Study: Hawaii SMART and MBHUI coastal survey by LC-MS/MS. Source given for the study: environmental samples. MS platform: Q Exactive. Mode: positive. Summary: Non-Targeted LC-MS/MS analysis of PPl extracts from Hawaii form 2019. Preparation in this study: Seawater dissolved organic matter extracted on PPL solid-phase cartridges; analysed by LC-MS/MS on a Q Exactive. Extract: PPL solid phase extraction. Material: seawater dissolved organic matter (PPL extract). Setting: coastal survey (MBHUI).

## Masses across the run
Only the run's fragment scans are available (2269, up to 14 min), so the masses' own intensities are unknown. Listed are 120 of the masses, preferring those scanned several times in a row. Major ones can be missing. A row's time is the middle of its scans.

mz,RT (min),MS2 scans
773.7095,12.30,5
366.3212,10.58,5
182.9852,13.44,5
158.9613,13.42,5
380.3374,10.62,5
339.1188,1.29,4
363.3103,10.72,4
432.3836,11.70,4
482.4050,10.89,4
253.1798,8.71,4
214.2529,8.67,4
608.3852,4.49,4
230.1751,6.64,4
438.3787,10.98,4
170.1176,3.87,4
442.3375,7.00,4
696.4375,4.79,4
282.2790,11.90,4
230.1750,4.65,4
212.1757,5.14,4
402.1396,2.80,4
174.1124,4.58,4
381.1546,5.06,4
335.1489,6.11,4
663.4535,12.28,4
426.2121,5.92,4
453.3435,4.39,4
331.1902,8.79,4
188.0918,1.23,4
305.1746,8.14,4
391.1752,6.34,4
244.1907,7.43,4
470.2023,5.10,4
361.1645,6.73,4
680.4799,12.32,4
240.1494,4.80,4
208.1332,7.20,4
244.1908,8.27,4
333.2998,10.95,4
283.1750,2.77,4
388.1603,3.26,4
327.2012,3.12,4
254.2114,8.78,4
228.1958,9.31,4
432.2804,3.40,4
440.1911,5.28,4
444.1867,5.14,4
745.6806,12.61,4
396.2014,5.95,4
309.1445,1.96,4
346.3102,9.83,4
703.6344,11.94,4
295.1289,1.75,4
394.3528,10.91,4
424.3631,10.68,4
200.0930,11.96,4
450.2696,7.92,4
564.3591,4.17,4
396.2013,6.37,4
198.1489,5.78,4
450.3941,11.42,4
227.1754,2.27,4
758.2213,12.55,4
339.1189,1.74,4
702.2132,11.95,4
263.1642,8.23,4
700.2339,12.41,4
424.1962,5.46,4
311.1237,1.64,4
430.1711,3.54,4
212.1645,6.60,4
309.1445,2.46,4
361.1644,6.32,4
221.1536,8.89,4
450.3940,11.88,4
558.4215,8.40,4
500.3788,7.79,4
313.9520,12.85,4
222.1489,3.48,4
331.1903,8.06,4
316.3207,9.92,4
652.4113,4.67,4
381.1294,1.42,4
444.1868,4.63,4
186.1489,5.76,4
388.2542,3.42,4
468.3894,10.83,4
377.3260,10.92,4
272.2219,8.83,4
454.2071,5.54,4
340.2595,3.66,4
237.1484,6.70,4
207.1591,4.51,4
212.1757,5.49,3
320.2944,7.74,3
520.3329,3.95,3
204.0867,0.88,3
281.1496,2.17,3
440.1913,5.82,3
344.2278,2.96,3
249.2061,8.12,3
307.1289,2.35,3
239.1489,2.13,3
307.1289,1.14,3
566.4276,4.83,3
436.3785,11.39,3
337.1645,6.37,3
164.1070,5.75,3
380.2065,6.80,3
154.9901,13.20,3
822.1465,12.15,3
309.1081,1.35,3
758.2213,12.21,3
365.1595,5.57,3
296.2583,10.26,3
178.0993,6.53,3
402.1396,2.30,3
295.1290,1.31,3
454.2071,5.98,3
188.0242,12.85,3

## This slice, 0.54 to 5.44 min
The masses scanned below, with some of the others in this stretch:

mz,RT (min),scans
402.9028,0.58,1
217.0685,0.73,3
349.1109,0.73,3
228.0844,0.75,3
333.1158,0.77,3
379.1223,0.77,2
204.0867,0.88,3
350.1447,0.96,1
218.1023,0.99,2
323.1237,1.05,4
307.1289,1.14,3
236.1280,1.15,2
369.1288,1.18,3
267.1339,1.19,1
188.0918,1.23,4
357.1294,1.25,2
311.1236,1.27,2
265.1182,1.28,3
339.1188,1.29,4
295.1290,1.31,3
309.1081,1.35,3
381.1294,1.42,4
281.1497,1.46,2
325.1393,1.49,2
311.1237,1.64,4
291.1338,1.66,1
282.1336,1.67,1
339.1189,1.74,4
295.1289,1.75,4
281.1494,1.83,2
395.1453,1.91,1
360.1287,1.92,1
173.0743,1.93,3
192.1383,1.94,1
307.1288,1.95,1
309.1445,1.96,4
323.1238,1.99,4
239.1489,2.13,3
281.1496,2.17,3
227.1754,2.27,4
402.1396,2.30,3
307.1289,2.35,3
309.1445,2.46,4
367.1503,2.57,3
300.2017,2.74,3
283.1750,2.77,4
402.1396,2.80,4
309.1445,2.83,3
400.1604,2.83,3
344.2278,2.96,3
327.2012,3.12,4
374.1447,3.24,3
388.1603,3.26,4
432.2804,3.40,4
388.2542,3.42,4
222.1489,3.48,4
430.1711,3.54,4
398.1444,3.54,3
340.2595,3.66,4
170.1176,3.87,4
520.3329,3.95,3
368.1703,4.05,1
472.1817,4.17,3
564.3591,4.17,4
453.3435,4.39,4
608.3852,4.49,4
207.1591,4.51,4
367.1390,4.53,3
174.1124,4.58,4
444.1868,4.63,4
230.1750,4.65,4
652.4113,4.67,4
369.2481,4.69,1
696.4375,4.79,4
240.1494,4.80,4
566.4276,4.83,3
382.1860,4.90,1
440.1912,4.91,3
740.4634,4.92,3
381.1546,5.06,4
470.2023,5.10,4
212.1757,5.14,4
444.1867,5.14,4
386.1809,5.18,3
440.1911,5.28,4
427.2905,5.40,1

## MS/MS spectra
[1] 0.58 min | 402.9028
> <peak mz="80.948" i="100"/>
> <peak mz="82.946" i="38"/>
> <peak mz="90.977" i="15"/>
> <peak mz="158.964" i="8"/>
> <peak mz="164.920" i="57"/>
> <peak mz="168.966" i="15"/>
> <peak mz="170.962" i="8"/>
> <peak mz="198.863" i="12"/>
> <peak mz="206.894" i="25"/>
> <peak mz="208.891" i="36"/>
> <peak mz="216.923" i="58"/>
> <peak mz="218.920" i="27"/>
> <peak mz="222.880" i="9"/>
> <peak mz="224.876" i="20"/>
Reads as inorganic or metal-containing ion. Confidence 0.80.

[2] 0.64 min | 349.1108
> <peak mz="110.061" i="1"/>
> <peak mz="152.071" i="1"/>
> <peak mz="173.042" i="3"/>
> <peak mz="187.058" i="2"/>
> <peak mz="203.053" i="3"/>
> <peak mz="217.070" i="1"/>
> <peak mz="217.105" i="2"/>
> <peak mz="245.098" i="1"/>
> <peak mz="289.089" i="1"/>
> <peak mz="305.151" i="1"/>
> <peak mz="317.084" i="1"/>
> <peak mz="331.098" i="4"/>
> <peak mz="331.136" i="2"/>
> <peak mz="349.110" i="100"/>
Mass differences fit C5H8O4 to 217.070, C6H10O4 to 203.053, C6H10O5 to 187.058. Fragments with one fitting formula: 152.071 C8H10NO2+, 110.061 C6H8NO+. No formula scored well. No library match.

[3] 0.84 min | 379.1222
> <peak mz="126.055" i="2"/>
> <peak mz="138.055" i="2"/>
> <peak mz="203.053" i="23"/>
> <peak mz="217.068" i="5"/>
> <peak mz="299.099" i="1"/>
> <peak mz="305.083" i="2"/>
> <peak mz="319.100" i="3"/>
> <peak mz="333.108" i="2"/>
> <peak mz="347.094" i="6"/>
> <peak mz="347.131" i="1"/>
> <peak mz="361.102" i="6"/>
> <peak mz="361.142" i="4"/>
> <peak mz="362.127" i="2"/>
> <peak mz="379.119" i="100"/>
Fragments with one fitting formula: 126.055 C6H8NO2+. No formula scored well. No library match.

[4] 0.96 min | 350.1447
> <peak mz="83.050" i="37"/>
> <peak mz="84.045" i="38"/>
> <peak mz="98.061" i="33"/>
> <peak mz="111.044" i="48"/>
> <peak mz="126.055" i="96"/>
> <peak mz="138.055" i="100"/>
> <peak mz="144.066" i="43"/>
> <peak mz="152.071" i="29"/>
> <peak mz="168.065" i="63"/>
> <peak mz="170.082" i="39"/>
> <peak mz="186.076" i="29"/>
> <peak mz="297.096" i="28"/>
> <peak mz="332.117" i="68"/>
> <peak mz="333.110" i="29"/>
Mass differences fit C6H12O6 to 170.082. C14H24NO9+; most likely C14H23NO9 as [M+H]+. No structure assigned. Confidence 0.84.

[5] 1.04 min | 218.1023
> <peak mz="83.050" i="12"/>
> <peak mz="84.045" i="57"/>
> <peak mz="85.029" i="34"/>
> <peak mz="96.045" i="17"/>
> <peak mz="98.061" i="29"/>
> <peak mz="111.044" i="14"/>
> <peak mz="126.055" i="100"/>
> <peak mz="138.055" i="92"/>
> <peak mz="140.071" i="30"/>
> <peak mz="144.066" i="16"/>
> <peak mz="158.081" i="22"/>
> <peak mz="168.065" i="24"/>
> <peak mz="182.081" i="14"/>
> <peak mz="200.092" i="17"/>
Assigned product ions: 138.055 C7H8NO2+, 126.055 C6H8NO2+, 85.029 C4H5O2+, 84.045 C4H6NO+. Composition C9H16NO5+; not identified further. Confidence 1.00.

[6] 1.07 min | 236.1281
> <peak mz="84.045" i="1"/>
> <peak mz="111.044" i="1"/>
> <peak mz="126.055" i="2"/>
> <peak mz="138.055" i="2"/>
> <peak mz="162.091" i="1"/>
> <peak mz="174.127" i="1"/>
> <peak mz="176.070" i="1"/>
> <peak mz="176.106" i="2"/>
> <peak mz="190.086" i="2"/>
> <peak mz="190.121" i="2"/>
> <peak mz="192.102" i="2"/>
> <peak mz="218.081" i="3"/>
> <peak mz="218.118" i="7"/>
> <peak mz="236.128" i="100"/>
Peaks explained: 218.118 C13H16NO2+, 192.102 C11H14NO2+, 190.086 C11H12NO2+, 126.055 C6H8NO2+. Composition C13H18NO3+; not identified further. Confidence 1.00.

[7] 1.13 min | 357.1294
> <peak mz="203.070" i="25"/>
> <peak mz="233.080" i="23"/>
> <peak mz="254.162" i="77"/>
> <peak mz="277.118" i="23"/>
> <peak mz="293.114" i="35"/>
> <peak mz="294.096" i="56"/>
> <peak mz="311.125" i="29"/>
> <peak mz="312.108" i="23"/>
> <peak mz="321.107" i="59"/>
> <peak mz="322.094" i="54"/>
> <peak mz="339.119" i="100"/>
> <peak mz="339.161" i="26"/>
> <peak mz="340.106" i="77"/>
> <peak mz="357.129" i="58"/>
Mass differences fit H2O to 339.119, H2O + NH3 to 322.094, CH2O2 to 311.125, CH2O2 + H2O to 293.114. Best ion formula, uncertain: C15H21N2O8+. Confidence 0.78.

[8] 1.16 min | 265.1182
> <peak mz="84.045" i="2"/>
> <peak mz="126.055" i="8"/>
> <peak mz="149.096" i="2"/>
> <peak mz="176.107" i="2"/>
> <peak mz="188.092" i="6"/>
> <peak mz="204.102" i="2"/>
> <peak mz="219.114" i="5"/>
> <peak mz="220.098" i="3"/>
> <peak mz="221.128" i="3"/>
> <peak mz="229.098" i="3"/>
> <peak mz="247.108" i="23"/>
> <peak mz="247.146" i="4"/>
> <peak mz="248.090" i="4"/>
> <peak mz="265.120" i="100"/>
Composition C13H17N2O4+; not identified further. Confidence 1.00.

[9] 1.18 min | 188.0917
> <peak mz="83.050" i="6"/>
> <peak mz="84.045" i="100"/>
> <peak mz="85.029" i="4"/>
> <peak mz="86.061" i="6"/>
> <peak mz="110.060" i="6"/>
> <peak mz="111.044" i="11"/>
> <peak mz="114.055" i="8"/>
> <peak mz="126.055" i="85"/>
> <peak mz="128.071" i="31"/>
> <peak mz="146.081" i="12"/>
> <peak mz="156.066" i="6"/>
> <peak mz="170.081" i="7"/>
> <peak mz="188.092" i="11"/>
Fragment formulas: 128.071 C6H10NO2+, 126.055 C6H8NO2+, 84.045 C4H6NO+. Composition C8H14NO4+; not identified further. Confidence 1.00.

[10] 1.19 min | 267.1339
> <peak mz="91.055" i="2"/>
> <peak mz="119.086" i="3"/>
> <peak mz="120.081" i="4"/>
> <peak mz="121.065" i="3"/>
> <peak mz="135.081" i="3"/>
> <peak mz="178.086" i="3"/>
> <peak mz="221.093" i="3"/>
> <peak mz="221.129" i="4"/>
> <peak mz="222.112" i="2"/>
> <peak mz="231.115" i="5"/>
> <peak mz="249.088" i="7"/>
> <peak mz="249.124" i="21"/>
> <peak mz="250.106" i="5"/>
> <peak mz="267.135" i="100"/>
Composition C13H19N2O4+; not identified further. Confidence 0.93.

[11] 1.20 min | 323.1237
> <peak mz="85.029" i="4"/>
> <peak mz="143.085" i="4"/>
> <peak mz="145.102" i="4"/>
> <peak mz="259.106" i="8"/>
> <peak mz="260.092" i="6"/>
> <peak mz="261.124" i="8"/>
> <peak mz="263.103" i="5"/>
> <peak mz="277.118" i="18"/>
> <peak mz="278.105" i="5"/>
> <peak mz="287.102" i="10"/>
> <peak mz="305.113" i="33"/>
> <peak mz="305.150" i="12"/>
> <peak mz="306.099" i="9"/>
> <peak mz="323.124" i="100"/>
Assigned product ions: 306.099 C15H16NO6+, 305.113 C15H17N2O5+, 277.118 C14H17N2O4+, 261.124 C14H17N2O3+. Composition C15H19N2O6+; not identified further. Confidence 0.99.

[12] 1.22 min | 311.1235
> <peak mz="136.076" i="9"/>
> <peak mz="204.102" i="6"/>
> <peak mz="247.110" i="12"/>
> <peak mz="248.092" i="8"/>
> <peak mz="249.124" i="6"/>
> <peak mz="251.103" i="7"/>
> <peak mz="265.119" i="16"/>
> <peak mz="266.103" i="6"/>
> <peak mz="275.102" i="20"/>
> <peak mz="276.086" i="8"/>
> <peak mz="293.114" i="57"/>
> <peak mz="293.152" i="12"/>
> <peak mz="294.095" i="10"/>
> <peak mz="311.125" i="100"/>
Assigned ions: 293.114 C14H17N2O5+, 275.102 C14H15N2O4+, 265.119 C13H17N2O4+, 251.103 C12H15N2O4+, 248.092 C13H14NO4+, 136.076 C8H10NO+. C14H19N2O6+; most likely C14H18N2O6 as [M+H]+. No structure assigned. Confidence 0.86.

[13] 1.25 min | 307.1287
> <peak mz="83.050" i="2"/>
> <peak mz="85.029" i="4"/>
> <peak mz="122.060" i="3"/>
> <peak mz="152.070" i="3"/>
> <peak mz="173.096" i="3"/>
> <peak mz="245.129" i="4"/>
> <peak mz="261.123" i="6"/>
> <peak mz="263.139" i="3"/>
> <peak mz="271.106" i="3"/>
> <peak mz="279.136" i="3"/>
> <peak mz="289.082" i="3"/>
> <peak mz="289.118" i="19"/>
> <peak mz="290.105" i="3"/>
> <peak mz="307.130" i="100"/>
Composition C15H19N2O5+; not identified further. Confidence 1.00.

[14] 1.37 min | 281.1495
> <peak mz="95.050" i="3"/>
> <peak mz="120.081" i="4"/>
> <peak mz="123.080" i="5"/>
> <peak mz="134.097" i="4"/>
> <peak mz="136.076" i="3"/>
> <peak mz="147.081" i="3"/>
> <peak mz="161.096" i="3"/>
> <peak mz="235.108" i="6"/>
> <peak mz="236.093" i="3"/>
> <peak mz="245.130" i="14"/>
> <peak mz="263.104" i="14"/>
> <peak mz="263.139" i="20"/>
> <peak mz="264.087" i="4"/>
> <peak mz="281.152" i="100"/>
Assigned ions: 263.139 C14H19N2O3+, 245.130 C14H17N2O2+, 235.108 C12H15N2O3+, 123.080 C8H11O+. Composition C14H21N2O4+; not identified further. Confidence 0.95.

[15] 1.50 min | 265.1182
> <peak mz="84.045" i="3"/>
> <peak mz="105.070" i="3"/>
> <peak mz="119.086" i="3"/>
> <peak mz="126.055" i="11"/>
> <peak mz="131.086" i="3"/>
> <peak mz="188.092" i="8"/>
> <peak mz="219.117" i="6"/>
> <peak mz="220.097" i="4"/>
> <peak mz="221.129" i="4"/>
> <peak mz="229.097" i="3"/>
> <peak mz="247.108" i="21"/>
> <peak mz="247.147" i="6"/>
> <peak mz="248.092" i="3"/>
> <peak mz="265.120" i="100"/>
Assigned product ions: 247.108 C13H15N2O3+, 188.092 C8H14NO4+, 126.055 C6H8NO2+. Composition C13H17N2O4+; not identified further. Confidence 1.00.

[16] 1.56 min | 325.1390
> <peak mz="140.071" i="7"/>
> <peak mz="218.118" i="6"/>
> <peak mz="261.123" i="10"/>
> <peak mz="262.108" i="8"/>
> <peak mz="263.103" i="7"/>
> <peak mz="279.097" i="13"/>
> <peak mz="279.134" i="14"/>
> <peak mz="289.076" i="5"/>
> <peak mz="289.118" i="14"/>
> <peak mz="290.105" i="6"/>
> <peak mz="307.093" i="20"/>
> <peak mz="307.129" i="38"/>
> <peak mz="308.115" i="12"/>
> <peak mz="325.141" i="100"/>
Composition C15H21N2O6+; not identified further. Confidence 0.99.

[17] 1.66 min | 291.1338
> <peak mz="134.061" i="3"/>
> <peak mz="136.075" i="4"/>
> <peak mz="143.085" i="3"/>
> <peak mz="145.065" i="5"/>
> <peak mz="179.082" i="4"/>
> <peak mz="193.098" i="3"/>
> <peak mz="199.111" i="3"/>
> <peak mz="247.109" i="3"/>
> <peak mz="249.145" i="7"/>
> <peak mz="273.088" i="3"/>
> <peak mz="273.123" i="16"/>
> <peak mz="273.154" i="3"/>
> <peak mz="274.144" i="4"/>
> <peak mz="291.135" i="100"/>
Composition C15H19N2O4+; not identified further. Confidence 0.95.

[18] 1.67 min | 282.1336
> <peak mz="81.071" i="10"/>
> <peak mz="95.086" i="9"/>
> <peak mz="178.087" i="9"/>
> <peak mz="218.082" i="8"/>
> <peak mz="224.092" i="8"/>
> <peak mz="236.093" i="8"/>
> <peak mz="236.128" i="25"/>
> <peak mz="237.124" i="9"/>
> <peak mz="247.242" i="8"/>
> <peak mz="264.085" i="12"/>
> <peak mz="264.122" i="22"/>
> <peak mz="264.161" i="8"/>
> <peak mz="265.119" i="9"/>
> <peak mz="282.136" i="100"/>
Composition C14H20NO5+; not identified further. Confidence 0.96.

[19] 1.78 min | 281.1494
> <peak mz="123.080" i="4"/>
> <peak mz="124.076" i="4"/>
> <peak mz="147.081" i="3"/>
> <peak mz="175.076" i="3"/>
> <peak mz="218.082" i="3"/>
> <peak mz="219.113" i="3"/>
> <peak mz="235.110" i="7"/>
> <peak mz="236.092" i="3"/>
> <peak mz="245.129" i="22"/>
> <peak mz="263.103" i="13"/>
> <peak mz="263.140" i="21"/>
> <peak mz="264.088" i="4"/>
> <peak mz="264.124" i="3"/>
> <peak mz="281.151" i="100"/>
Composition C14H21N2O4+; not identified further. Confidence 0.95.

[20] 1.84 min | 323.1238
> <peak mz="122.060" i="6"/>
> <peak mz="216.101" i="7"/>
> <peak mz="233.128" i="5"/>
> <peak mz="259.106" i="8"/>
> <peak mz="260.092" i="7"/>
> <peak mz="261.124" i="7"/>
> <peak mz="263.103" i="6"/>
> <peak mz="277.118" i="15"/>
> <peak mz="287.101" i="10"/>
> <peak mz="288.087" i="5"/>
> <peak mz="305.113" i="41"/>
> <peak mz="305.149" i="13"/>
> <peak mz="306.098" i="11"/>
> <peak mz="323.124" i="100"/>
Peaks explained: 306.098 C15H16NO6+, 305.113 C15H17N2O5+, 261.124 C14H17N2O3+, 260.092 C14H14NO4+. Composition C15H19N2O6+; not identified further. Confidence 0.99.

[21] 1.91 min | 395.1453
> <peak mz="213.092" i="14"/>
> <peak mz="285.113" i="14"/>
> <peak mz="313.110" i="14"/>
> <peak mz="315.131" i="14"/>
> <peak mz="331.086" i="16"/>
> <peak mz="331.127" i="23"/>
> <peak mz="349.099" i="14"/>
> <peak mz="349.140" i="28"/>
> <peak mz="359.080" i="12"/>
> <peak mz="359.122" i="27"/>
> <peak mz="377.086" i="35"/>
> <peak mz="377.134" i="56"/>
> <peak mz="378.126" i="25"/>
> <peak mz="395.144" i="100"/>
No formula scored well. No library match.

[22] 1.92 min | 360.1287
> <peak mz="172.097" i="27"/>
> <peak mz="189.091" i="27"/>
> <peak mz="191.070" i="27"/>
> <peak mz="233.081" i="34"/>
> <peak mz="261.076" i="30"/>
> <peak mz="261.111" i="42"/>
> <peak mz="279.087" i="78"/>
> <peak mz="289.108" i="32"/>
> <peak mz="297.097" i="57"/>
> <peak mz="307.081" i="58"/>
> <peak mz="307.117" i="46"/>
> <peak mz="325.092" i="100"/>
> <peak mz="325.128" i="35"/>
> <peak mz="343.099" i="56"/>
Composition C15H22NO9+; not identified further. Confidence 0.99.

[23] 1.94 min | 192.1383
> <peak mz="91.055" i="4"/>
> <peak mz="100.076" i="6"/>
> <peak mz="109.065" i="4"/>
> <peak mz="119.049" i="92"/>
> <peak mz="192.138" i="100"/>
Assigned product ions: 119.049 C8H7O+, 109.065 C7H9O+, 100.076 C5H10NO+, 91.055 C7H7+. Composition C12H18NO+; not identified further. Confidence 1.00.

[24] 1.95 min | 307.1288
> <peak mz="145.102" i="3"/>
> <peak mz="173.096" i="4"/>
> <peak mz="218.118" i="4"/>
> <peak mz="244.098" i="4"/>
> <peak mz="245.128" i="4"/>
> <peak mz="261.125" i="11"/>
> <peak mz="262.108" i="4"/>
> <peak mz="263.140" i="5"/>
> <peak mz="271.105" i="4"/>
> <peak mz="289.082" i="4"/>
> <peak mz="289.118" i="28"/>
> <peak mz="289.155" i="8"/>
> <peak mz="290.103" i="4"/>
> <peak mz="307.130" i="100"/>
Composition C15H19N2O5+; not identified further. Confidence 1.00.

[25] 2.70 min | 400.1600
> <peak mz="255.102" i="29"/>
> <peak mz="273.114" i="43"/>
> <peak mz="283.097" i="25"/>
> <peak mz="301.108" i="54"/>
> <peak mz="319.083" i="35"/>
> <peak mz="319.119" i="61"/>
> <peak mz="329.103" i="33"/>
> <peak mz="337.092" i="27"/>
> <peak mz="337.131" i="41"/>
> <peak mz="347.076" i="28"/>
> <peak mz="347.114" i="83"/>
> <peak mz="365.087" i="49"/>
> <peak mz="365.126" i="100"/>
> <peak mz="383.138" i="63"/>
Peaks explained: 347.114 C18H19O7+, 319.119 C17H19O6+, 301.108 C17H17O5+, 273.114 C16H17O4+. C18H26NO9+; most likely C18H22O9 as [M+NH4]+. No structure assigned. Confidence 0.99.

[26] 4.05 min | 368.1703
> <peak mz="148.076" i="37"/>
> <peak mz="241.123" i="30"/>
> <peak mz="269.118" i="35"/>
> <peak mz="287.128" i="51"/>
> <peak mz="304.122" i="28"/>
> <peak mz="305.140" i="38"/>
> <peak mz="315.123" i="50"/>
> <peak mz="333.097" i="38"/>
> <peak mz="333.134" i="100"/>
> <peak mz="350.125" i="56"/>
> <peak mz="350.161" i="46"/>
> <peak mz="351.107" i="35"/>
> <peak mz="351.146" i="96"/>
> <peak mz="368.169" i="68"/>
Mass differences fit NH3 to 351.146, H2O to 350.161, H2O + NH3 to 333.134. No formula scored well. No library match.

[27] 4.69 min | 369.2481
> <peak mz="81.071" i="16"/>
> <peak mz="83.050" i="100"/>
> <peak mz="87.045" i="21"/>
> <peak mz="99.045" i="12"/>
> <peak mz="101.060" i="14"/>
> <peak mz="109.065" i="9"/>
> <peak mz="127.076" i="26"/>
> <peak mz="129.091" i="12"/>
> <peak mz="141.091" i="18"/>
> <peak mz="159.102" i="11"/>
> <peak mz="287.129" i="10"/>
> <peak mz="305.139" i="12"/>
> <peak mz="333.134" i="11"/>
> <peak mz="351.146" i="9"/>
C17H37O8+; most likely C17H36O8 as [M+H]+. No structure assigned. Confidence 0.86.

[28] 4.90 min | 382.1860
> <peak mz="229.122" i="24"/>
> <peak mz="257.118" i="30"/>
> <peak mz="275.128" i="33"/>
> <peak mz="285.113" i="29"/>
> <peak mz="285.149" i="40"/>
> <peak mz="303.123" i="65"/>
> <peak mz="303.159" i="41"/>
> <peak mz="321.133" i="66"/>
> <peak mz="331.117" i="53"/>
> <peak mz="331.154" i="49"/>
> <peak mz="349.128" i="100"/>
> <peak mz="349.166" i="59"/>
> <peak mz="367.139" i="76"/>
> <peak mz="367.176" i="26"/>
Best ion formula, uncertain: C19H28NO7+. Confidence 0.85.

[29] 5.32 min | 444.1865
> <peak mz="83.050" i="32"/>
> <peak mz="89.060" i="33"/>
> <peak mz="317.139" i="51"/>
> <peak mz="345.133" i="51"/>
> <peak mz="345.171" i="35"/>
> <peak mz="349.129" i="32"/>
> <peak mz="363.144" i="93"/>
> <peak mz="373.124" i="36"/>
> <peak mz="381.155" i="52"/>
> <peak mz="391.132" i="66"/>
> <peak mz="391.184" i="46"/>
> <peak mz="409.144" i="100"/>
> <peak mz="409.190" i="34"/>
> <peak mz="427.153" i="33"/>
Peaks explained: 381.155 C19H25O8+, 349.129 C18H21O7+, 345.133 C19H21O6+, 317.139 C18H21O5+, 89.060 C4H9O2+, 83.050 C5H7O+. Composition C20H30NO10+; not identified further. Confidence 1.00.

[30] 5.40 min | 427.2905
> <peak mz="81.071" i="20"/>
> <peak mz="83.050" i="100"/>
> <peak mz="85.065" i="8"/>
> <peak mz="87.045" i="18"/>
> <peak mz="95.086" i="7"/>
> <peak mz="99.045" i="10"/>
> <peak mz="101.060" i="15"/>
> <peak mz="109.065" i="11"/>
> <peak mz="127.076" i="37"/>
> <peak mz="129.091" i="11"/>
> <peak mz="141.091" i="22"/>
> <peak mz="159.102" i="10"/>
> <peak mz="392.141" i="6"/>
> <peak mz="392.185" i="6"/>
Tentatively CC(O)COCC(COCC(C)O)(COCC(C)O)COCC(C)OCC(C)O or a related isomer (C20H42O9, [M+H]+). Confidence 0.50.
Ranked candidates for C20H42O9 [M+H]+: 0.44 CC(O)COCC(COCC(C)O)(COCC(C)O)COCC(C)OCC(C)O | 0.18 CC(O)COCC(CO)(COCC(C)OCC(C)O)COCC(C)OCC(C)O | 0.38 something else

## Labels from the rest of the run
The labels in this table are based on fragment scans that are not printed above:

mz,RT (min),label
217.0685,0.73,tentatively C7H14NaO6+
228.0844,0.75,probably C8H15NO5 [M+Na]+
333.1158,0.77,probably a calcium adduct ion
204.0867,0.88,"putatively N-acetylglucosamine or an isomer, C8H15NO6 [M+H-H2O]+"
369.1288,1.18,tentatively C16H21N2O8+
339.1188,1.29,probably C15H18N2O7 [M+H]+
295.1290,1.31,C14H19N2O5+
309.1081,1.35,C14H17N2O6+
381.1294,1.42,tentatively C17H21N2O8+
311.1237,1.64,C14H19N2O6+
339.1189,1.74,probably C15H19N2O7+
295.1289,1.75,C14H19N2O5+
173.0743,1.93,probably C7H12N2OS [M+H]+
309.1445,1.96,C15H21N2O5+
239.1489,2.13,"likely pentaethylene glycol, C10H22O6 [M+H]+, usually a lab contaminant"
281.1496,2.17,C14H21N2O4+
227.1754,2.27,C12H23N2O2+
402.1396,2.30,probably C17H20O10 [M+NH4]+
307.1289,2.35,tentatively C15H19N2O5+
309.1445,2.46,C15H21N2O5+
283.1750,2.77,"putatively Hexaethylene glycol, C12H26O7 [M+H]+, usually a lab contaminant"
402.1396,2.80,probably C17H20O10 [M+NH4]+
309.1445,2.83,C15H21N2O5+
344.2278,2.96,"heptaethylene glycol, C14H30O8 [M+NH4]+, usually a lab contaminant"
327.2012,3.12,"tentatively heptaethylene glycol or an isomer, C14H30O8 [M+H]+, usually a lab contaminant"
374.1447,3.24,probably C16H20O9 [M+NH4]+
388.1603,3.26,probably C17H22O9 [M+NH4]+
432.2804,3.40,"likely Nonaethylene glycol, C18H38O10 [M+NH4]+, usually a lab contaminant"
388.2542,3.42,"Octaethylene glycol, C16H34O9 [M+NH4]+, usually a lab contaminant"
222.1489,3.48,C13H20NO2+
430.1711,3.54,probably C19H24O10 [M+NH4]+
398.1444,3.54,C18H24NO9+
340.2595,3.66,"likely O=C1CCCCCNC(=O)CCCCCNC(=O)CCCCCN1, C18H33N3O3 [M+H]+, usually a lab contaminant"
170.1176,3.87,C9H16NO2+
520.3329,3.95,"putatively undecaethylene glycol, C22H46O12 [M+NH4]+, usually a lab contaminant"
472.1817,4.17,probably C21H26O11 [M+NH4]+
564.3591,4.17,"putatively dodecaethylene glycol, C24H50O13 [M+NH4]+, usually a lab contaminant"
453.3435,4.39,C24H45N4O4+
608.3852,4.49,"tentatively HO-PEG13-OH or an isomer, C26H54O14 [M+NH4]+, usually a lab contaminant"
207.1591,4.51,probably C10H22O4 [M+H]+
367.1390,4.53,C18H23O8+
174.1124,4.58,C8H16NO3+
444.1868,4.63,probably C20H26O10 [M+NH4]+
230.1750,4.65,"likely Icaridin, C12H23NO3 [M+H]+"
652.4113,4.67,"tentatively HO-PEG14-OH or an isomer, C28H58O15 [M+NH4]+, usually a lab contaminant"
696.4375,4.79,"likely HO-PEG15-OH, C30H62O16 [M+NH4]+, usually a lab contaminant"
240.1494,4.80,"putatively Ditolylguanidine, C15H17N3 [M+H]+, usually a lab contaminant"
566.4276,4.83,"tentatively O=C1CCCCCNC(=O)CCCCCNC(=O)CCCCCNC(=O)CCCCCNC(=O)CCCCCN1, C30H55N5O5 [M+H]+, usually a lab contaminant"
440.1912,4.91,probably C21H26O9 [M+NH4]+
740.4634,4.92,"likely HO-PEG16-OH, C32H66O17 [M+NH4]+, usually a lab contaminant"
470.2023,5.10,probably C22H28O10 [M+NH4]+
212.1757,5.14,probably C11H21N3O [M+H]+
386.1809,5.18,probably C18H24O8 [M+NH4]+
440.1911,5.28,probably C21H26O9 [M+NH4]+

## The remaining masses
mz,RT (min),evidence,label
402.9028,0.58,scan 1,probably an inorganic or metal-containing ion
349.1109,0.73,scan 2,unassigned
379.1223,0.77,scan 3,unassigned
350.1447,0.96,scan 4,probably C14H23NO9 [M+H]+
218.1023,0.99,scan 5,C9H16NO5+
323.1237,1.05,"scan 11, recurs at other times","C15H19N2O6+ (perhaps background, or a peak's tail)"
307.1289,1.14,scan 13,C15H19N2O5+
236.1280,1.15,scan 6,C13H18NO3+
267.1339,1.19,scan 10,C13H19N2O4+
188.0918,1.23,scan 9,C8H14NO4+
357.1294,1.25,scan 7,tentatively C15H21N2O8+
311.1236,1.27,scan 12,probably C14H18N2O6 [M+H]+
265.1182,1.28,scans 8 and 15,C13H17N2O4+
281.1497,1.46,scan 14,C14H21N2O4+
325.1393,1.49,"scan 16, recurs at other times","C15H21N2O6+ (perhaps background, or a peak's tail)"
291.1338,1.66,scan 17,C15H19N2O4+
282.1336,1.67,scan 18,C14H20NO5+
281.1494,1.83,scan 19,C14H21N2O4+
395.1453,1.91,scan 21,unassigned
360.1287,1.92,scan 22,C15H22NO9+
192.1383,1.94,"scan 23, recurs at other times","C12H18NO+ (perhaps background, or a peak's tail)"
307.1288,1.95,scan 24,C15H19N2O5+
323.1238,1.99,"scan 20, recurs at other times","C15H19N2O6+ (perhaps background, or a peak's tail)"
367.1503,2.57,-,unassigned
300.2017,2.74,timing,"probably [M+NH4]+ of the molecule that gives 283.1750 (putatively Hexaethylene glycol), usually a lab contaminant"
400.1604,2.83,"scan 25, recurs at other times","probably C18H22O9 [M+NH4]+ (perhaps background, or a peak's tail)"
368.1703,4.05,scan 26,unassigned
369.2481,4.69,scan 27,probably C17H36O8 [M+H]+
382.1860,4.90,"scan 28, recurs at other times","tentatively C19H28NO7+ (perhaps background, or a peak's tail)"
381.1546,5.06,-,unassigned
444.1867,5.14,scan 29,C20H30NO10+
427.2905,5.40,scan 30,"tentatively CC(O)COCC(COCC(C)O)(COCC(C)O)COCC(C)OCC(C)O or an isomer, C20H42O9 [M+H]+, usually a lab contaminant"

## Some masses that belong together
- At 2.77 min, 2 masses probably come from one molecule, putatively Hexaethylene glycol (C12H26O7), usually a lab contaminant: 283.1750 [M+H]+ and 300.2017 [M+NH4]+.